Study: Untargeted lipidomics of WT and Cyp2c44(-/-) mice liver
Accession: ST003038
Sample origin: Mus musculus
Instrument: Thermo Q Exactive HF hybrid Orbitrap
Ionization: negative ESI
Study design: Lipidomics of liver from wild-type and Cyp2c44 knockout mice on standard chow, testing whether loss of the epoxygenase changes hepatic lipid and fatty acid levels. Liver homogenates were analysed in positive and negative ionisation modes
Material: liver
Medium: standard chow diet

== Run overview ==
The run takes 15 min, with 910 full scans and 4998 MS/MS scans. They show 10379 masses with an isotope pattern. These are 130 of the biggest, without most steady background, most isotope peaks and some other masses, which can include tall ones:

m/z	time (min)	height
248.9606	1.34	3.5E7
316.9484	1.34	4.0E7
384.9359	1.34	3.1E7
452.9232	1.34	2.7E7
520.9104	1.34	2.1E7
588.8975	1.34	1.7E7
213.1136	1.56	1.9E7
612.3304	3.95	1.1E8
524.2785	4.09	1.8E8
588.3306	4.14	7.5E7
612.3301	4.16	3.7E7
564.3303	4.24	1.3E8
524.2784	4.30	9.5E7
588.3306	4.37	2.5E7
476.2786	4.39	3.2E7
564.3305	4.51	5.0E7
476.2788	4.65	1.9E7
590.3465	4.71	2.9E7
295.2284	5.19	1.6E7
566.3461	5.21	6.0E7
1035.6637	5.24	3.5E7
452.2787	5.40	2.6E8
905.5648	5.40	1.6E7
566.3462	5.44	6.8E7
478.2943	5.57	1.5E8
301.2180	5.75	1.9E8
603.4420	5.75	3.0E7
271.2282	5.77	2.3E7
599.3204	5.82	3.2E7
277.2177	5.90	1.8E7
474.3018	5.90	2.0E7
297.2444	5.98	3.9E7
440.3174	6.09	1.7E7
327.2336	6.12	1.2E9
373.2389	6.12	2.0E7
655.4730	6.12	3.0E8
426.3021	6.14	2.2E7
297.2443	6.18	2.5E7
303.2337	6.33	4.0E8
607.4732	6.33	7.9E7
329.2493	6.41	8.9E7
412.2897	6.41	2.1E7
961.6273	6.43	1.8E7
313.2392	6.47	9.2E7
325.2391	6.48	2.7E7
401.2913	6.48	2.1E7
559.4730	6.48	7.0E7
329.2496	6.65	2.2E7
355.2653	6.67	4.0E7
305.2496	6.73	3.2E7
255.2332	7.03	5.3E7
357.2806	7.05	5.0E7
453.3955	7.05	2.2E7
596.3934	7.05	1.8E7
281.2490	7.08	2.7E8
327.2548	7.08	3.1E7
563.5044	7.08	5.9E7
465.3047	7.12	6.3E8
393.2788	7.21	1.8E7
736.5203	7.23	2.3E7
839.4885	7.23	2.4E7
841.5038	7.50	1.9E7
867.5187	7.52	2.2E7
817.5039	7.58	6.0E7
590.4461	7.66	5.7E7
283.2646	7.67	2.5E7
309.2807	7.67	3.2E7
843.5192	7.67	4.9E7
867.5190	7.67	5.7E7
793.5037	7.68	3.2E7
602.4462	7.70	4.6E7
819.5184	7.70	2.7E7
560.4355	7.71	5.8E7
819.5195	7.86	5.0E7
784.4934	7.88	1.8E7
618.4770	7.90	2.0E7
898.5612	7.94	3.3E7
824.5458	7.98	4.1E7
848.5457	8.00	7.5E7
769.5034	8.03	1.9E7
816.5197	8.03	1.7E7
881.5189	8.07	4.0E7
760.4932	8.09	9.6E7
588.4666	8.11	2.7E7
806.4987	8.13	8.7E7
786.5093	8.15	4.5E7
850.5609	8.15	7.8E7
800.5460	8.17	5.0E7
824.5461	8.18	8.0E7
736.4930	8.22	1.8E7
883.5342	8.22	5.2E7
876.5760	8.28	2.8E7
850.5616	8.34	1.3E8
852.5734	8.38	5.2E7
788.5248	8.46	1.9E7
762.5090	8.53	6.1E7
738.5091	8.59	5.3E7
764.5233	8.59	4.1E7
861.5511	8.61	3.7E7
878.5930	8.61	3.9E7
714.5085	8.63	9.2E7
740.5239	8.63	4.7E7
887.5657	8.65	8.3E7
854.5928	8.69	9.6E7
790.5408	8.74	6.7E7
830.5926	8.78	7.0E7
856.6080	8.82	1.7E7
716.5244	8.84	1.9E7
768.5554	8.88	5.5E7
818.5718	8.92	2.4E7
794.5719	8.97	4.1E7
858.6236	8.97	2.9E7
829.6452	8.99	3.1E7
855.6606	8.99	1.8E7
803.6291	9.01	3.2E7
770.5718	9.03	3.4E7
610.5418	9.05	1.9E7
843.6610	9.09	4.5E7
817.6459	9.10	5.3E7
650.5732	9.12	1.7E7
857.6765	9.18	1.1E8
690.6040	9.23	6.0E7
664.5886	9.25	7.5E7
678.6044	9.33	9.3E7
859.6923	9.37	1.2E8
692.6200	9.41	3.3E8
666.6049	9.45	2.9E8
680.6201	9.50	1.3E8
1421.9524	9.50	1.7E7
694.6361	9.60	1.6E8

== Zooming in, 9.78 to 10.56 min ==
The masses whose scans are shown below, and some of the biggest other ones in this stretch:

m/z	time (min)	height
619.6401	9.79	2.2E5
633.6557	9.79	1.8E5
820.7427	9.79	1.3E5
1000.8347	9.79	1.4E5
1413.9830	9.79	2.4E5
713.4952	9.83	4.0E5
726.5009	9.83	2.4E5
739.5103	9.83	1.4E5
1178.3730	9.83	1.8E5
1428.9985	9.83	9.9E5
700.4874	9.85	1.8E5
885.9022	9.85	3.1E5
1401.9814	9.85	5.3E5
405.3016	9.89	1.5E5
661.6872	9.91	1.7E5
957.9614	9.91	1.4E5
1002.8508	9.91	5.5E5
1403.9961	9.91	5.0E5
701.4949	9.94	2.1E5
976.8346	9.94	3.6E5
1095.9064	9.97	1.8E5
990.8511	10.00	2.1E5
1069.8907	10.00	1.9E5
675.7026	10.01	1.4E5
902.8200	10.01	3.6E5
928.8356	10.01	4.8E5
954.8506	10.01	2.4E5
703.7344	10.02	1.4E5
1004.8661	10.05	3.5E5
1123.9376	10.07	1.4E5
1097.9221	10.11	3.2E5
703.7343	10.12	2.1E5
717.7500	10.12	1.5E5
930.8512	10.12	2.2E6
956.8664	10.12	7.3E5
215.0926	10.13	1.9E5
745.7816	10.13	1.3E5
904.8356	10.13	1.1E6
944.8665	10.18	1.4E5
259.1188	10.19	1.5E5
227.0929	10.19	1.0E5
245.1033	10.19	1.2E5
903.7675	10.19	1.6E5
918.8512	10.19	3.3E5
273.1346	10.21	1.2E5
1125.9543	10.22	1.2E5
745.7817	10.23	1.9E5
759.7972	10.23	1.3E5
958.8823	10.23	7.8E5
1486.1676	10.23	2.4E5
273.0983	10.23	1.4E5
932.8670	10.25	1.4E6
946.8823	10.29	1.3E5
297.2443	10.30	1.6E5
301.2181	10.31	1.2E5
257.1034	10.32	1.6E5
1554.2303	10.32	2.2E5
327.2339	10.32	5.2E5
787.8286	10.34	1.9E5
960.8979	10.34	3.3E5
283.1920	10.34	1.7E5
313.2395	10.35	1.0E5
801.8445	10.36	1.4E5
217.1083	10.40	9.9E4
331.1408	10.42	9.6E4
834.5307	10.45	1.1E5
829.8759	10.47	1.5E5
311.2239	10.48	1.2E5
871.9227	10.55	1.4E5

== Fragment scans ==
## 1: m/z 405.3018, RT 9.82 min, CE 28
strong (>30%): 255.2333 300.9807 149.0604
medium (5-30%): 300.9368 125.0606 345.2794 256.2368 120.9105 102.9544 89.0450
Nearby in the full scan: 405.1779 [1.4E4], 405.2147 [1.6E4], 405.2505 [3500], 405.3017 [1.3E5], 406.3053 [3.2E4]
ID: Ion formula C25H41O4-; adduct and structure open. A better scan would help confirm this.
Peaks: 125.0606: C7H9O2-; 149.0604: C9H9O2-; 255.2333: C16H31O2-; 345.2794: C23H37O2-

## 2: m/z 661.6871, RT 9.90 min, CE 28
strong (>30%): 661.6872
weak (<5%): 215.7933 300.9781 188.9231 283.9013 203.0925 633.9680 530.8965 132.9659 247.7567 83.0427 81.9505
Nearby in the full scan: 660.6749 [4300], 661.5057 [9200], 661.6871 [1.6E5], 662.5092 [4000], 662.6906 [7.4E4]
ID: Likely inorganic or metal-containing ion.

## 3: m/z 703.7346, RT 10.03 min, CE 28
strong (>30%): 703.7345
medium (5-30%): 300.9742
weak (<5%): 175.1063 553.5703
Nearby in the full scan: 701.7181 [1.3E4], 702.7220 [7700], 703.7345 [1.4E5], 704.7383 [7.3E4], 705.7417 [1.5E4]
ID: Tentative composition C48H95O2-.

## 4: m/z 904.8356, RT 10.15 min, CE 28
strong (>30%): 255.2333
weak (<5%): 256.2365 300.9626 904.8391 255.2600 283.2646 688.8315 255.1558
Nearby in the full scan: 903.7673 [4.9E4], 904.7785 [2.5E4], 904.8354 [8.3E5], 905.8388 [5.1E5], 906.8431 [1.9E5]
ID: Tentative composition C57H110NO6-. A better scan would help confirm this.
Peaks: 255.2333: C16H31O2-; 904.8391: C57H110NO6- (precursor)

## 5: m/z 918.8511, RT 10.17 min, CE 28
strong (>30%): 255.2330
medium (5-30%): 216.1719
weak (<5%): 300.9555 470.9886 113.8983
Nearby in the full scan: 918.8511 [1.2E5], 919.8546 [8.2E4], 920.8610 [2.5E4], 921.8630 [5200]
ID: Ion formula C58H112NO6-; adduct and structure open. Class: Fatty Acyls.
Peaks: 255.2330: C16H31O2-

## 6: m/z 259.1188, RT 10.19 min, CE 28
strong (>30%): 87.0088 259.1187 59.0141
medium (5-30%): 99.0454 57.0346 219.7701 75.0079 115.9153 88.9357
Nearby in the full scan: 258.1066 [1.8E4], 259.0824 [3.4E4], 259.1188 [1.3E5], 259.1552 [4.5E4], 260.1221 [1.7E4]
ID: Ion formula C12H19O6-; adduct and structure open.
Peaks: 57.0346: C3H5O-; 59.0141: C2H3O2-; 75.0079: C2H3O3-; 87.0088: C3H3O3-; 99.0454: C5H7O2-; 259.1187: C12H19O6- (precursor)

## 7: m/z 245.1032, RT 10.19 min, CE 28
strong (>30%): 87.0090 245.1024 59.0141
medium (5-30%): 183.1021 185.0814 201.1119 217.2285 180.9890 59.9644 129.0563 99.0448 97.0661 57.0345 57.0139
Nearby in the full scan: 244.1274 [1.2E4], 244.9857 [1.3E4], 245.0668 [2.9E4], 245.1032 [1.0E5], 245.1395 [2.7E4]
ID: Ion formula C11H17O6-; adduct and structure open.
Peaks: 57.0345: C3H5O-; 59.0141: C2H3O2-; 87.0090: C3H3O3-; 97.0661: C6H9O-; 99.0448: C5H7O2-; 129.0563: C6H9O3-; 183.1021: C10H15O3-; 185.0814: C9H13O4-; 245.1024: C11H17O6- (precursor)

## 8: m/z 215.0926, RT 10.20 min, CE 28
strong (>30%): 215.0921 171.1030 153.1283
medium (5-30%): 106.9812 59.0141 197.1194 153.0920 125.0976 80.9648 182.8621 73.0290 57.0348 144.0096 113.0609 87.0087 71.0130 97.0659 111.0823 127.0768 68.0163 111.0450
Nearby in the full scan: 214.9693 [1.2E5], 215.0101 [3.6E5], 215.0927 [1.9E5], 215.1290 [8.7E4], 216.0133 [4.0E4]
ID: Ion formula C10H15O5-; adduct and structure open.
Peaks: 57.0348: C3H5O-; 59.0141: C2H3O2-; 71.0130: C3H3O2-; 73.0290: C3H5O2-; 87.0087: C3H3O3-; 97.0659: C6H9O-; 111.0450: C6H7O2-; 111.0823: C7H11O-; 113.0609: C6H9O2-; 125.0976: C8H13O-; 127.0768: C7H11O2-; 153.0920: C9H13O2-; 171.1030: C9H15O3-; 215.0921: C10H15O5- (precursor)

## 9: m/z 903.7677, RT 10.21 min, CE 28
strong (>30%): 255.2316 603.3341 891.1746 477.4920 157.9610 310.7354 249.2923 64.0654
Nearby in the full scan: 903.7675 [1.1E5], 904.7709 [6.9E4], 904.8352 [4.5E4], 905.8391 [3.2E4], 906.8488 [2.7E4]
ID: Tentative composition C56H103O8-. Some main peaks are unassigned, so the spectrum may be mixed.

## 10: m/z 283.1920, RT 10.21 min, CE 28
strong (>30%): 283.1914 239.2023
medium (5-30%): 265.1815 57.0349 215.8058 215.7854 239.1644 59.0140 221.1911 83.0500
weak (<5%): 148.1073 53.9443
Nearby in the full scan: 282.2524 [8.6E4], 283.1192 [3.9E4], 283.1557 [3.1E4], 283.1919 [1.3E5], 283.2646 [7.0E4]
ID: Ion formula C16H27O4-; adduct and structure open.
Peaks: 57.0349: C3H5O-; 59.0140: C2H3O2-; 83.0500: C5H7O-; 221.1911: C15H25O-; 239.2023: C15H27O2-; 265.1815: C16H25O3-; 283.1914: C16H27O4- (precursor)

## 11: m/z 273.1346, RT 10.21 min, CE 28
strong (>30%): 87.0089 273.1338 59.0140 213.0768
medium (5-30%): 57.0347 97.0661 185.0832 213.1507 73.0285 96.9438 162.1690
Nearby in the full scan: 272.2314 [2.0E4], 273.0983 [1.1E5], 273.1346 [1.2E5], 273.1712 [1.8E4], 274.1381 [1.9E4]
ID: Ion formula C13H21O6-; adduct and structure open.
Peaks: 57.0347: C3H5O-; 59.0140: C2H3O2-; 87.0089: C3H3O3-; 97.0661: C6H9O-; 185.0832: C9H13O4-; 213.0768: C10H13O5-; 273.1338: C13H21O6- (precursor)

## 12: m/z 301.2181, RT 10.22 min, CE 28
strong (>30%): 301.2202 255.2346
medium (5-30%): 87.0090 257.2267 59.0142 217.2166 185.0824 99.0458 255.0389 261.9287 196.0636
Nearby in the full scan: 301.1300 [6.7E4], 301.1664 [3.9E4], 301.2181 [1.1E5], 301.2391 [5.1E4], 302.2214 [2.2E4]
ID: Small ions: 99.0458 C5H7O2-, 87.0090 C3H3O3-, 59.0142 C2H3O2-. The spectrum may be mixed.

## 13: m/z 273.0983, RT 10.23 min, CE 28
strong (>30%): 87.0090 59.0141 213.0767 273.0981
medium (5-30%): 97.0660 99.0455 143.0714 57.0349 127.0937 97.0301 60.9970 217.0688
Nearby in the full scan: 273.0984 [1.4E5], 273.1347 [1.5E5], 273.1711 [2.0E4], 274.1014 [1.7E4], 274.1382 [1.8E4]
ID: Ion formula C12H17O7-; adduct and structure open.
Peaks: 57.0349: C3H5O-; 59.0141: C2H3O2-; 87.0090: C3H3O3-; 97.0301: C5H5O2-; 97.0660: C6H9O-; 99.0455: C5H7O2-; 143.0714: C7H11O3-; 213.0767: C10H13O5-; 273.0981: C12H17O7- (precursor)

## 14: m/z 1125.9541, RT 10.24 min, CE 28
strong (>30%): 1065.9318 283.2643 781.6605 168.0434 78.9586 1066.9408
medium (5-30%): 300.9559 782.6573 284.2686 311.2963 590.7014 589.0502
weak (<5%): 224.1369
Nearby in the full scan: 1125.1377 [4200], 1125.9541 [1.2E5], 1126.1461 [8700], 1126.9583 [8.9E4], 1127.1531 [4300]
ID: Tentatively CCCCCCCCCCCCCC=CC(OC(=O)CCCCCCCCCCCCCCCCC)C(COP(=O)([O-])OCC[N+](C)(C)C)NC(=O)CCCCCCCCCCCCCCCCCCCCCCC or a related isomer (C65H129N2O7P, [M+HCOO]-).
Candidates for C65H129N2O7P [M+HCOO]-, with the chance of each: 0.16 CCCCCCCCCCCCCC=CC(OC(=O)CCCCCCCCCCCCCCCCC)C(COP(=O)([O-])OCC[N+](C)(C)C)NC(=O)CCCCCCCCCCCCCCCCCCCCCCC; 0.07 CCCCCCCCCCCC=CC(OC(=O)CCCCCCCCCCCCCCCCC)C(COP(=O)([O-])OCC[N+](C)(C)C)NC(=O)CCCCCCCCCCCCCCCCCCCCCCCCC; 0.77 something else
Peaks: 78.9586: O3P-; 168.0434: C4H11NO4P-; 283.2643: C18H35O2-; 311.2963: C20H39O2-; 1065.9318: C64H126N2O7P-

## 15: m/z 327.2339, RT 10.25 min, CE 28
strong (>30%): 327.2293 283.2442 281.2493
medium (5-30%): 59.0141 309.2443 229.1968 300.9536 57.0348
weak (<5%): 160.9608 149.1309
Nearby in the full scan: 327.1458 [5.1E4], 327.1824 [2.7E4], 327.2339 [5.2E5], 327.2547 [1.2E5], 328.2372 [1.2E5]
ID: Losses from the precursor: CO2 to 283.2442. Small ions: 59.0141 C2H3O2-, 57.0348 C3H5O-.

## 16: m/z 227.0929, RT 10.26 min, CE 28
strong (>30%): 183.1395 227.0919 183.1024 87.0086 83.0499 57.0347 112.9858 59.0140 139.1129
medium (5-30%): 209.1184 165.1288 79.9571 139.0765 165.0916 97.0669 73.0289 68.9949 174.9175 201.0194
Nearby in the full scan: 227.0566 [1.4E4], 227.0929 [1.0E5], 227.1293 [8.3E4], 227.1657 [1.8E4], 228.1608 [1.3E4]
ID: Tentative composition C11H15O5-. The spectrum may be mixed.
Peaks: 57.0347: C3H5O-; 59.0140: C2H3O2-; 73.0289: C3H5O2-; 83.0499: C5H7O-; 87.0086: C3H3O3-; 97.0669: C6H9O-; 139.0765: C8H11O2-; 139.1129: C9H15O-; 165.0916: C10H13O2-; 183.1024: C10H15O3-; 227.0919: C11H15O5- (precursor)

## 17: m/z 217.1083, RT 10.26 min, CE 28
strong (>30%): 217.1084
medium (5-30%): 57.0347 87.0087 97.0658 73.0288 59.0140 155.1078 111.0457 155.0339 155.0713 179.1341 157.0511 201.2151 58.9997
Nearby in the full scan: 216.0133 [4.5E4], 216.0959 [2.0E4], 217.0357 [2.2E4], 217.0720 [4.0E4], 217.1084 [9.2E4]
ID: Ion formula C10H17O5-; adduct and structure open.
Peaks: 57.0347: C3H5O-; 59.0140: C2H3O2-; 73.0288: C3H5O2-; 87.0087: C3H3O3-; 97.0658: C6H9O-; 111.0457: C6H7O2-; 155.0713: C8H11O3-; 155.1078: C9H15O2-; 157.0511: C7H9O4-; 217.1084: C10H17O5- (precursor)

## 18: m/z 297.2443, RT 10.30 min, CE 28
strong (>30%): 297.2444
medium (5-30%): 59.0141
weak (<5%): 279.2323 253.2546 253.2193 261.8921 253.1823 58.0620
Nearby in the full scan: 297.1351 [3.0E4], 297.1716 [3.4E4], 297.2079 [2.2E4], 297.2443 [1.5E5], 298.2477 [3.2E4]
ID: Ion formula C18H33O3-; adduct and structure open.
Peaks: 59.0141: C2H3O2-; 253.1823: C15H25O3-; 253.2546: C17H33O-; 279.2323: C18H31O2-; 297.2444: C18H33O3- (precursor)

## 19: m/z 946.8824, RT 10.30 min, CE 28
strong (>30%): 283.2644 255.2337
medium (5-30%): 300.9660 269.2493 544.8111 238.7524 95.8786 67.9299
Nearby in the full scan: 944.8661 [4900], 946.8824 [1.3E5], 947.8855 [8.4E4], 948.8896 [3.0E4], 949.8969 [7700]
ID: Ion formula C60H116NO6-; adduct and structure open. Class: Fatty Acyls.
Candidates for C60H117NO6 [M-H]-, with the chance of each: 0.18 2-[bis(2-octadecanoyloxyethyl)amino]ethyl octadecanoate, CCCCCCCCCCCCCCCCCC(=O)OCCN(CCOC(=O)CCCCCCCCCCCCCCCCC)CCOC(=O)CCCCCCCCCCCCCCCCC; 0.82 something else
Peaks: 255.2337: C16H31O2-; 269.2493: C17H33O2-; 283.2644: C18H35O2-

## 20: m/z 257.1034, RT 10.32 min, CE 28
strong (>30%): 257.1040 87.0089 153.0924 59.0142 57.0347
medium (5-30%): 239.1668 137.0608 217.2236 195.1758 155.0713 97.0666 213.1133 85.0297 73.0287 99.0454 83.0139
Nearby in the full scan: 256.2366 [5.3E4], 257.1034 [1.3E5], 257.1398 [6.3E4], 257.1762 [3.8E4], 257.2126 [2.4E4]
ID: Ion formula C12H17O6-; adduct and structure open.
Peaks: 57.0347: C3H5O-; 59.0142: C2H3O2-; 73.0287: C3H5O2-; 83.0139: C4H3O2-; 85.0297: C4H5O2-; 87.0089: C3H3O3-; 97.0666: C6H9O-; 99.0454: C5H7O2-; 137.0608: C8H9O2-; 153.0924: C9H13O2-; 155.0713: C8H11O3-; 213.1133: C11H17O4-; 257.1040: C12H17O6- (precursor)

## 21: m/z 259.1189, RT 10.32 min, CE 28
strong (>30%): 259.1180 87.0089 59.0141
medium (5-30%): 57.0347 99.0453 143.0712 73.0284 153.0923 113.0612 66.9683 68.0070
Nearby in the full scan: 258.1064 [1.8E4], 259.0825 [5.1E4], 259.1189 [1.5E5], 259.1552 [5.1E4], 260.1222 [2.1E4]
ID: Ion formula C12H19O6-; adduct and structure open.
Peaks: 57.0347: C3H5O-; 59.0141: C2H3O2-; 87.0089: C3H3O3-; 99.0453: C5H7O2-; 113.0612: C6H9O2-; 143.0712: C7H11O3-; 153.0923: C9H13O2-; 259.1180: C12H19O6- (precursor)

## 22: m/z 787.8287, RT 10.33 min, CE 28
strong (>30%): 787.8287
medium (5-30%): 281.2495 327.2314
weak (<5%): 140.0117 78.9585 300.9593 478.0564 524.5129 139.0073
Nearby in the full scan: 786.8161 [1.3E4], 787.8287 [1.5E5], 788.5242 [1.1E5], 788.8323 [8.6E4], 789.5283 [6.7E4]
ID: Tentative composition C54H107O2-. A better scan would help confirm this.

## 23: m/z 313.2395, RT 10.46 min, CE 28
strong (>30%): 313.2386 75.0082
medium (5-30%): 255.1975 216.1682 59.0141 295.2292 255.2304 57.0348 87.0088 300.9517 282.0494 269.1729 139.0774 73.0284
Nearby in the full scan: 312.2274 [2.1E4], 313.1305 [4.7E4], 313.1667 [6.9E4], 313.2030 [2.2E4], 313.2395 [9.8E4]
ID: Tentative composition C18H33O4-. The spectrum may be mixed.
Peaks: 57.0348: C3H5O-; 59.0141: C2H3O2-; 75.0082: C2H3O3-; 87.0088: C3H3O3-; 139.0774: C8H11O2-; 255.1975: C15H27O3-; 295.2292: C18H31O3-; 313.2386: C18H33O4- (precursor)

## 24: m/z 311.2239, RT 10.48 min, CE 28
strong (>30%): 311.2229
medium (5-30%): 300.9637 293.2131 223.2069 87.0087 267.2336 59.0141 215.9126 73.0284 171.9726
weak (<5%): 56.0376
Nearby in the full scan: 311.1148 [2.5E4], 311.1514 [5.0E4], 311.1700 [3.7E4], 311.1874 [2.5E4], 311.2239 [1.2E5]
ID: Tentative composition C18H31O4-. The spectrum may be mixed.
Peaks: 59.0141: C2H3O2-; 87.0087: C3H3O3-; 223.2069: C15H27O-; 267.2336: C17H31O2-; 293.2131: C18H29O3-; 311.2229: C18H31O4- (precursor)

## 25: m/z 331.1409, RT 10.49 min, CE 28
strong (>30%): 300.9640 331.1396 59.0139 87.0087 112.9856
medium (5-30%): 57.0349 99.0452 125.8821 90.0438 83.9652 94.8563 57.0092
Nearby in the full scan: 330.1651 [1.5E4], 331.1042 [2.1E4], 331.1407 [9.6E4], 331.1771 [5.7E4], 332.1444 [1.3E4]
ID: Tentative composition C15H23O8-. A better scan would help confirm this. The spectrum may be mixed.

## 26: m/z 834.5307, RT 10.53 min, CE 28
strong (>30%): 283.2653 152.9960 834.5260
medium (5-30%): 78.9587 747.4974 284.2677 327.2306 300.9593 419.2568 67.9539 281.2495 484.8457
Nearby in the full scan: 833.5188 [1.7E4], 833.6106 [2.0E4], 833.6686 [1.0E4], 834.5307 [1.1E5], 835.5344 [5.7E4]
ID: Ion formula C46H77NO10P-; adduct and structure open.
Peaks: 78.9587: O3P-; 152.9960: C3H6O5P-; 281.2495: C18H33O2-; 283.2653: C18H35O2-; 327.2306: C15H36O5P-; 419.2568: C21H40O6P-; 747.4974: C43H72O8P-; 834.5260: C46H77NO10P- (precursor)

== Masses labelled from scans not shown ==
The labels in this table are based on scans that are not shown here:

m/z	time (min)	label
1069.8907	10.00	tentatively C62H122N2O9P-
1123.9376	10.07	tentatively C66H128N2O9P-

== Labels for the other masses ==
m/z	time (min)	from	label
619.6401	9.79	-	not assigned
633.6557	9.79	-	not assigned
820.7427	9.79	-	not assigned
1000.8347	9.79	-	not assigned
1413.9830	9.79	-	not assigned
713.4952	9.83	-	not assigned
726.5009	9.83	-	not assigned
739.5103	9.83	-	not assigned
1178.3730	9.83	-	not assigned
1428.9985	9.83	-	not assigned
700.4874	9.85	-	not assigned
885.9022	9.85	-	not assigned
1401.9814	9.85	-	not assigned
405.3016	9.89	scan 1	probably C25H41O4-
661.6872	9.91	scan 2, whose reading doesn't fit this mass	not assigned
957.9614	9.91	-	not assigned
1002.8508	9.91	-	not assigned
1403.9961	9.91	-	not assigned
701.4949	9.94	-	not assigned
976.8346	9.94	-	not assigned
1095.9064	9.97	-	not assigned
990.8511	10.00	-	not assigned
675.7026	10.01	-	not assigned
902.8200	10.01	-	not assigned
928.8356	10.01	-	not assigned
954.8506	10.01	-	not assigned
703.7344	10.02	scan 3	tentatively C48H95O2-
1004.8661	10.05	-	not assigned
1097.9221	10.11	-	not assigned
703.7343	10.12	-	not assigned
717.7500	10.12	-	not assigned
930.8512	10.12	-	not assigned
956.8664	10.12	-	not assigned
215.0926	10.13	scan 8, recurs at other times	C10H15O5- (perhaps background, or a peak's tail)
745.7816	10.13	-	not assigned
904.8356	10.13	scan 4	tentatively C57H110NO6-
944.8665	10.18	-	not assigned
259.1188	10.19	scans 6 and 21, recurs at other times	C12H19O6- (perhaps background, or a peak's tail)
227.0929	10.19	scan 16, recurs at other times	tentatively C11H15O5- (the spectrum may be mixed) (perhaps background, or a peak's tail)
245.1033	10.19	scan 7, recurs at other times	C11H17O6- (perhaps background, or a peak's tail)
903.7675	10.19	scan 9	tentatively C56H103O8- (the spectrum may be mixed)
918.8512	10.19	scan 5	C58H112NO6-
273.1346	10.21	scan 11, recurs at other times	C13H21O6- (perhaps background, or a peak's tail)
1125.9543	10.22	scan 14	tentatively CCCCCCCCCCCCCC=CC(OC(=O)CCCCCCCCCCCCCCCCC)C(COP(=O)([O-])OCC[N+](C)(C)C)NC(=O)CCCCCCCCCCCCCCCCCCCCCCC or an isomer, C65H129N2O7P [M+HCOO]-
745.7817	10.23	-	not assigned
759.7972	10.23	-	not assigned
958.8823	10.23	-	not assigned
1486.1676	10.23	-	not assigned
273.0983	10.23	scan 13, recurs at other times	C12H17O7- (perhaps background, or a peak's tail)
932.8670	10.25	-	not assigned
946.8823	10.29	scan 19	C60H116NO6-
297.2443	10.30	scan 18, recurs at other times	C18H33O3- (perhaps background, or a peak's tail)
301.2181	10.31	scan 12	not assigned
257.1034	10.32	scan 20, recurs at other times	C12H17O6- (perhaps background, or a peak's tail)
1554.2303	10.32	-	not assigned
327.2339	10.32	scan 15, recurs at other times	not assigned (perhaps background, or a peak's tail)
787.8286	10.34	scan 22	tentatively C54H107O2-
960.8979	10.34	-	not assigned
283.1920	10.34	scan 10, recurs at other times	C16H27O4- (perhaps background, or a peak's tail)
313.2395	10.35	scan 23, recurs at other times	tentatively C18H33O4- (the spectrum may be mixed) (perhaps background, or a peak's tail)
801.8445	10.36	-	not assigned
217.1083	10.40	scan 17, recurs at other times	C10H17O5- (perhaps background, or a peak's tail)
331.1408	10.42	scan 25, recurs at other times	tentatively C15H23O8- (the spectrum may be mixed) (perhaps background, or a peak's tail)
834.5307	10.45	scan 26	C46H77NO10P-
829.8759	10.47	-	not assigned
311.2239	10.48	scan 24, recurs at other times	tentatively C18H31O4- (the spectrum may be mixed) (perhaps background, or a peak's tail)
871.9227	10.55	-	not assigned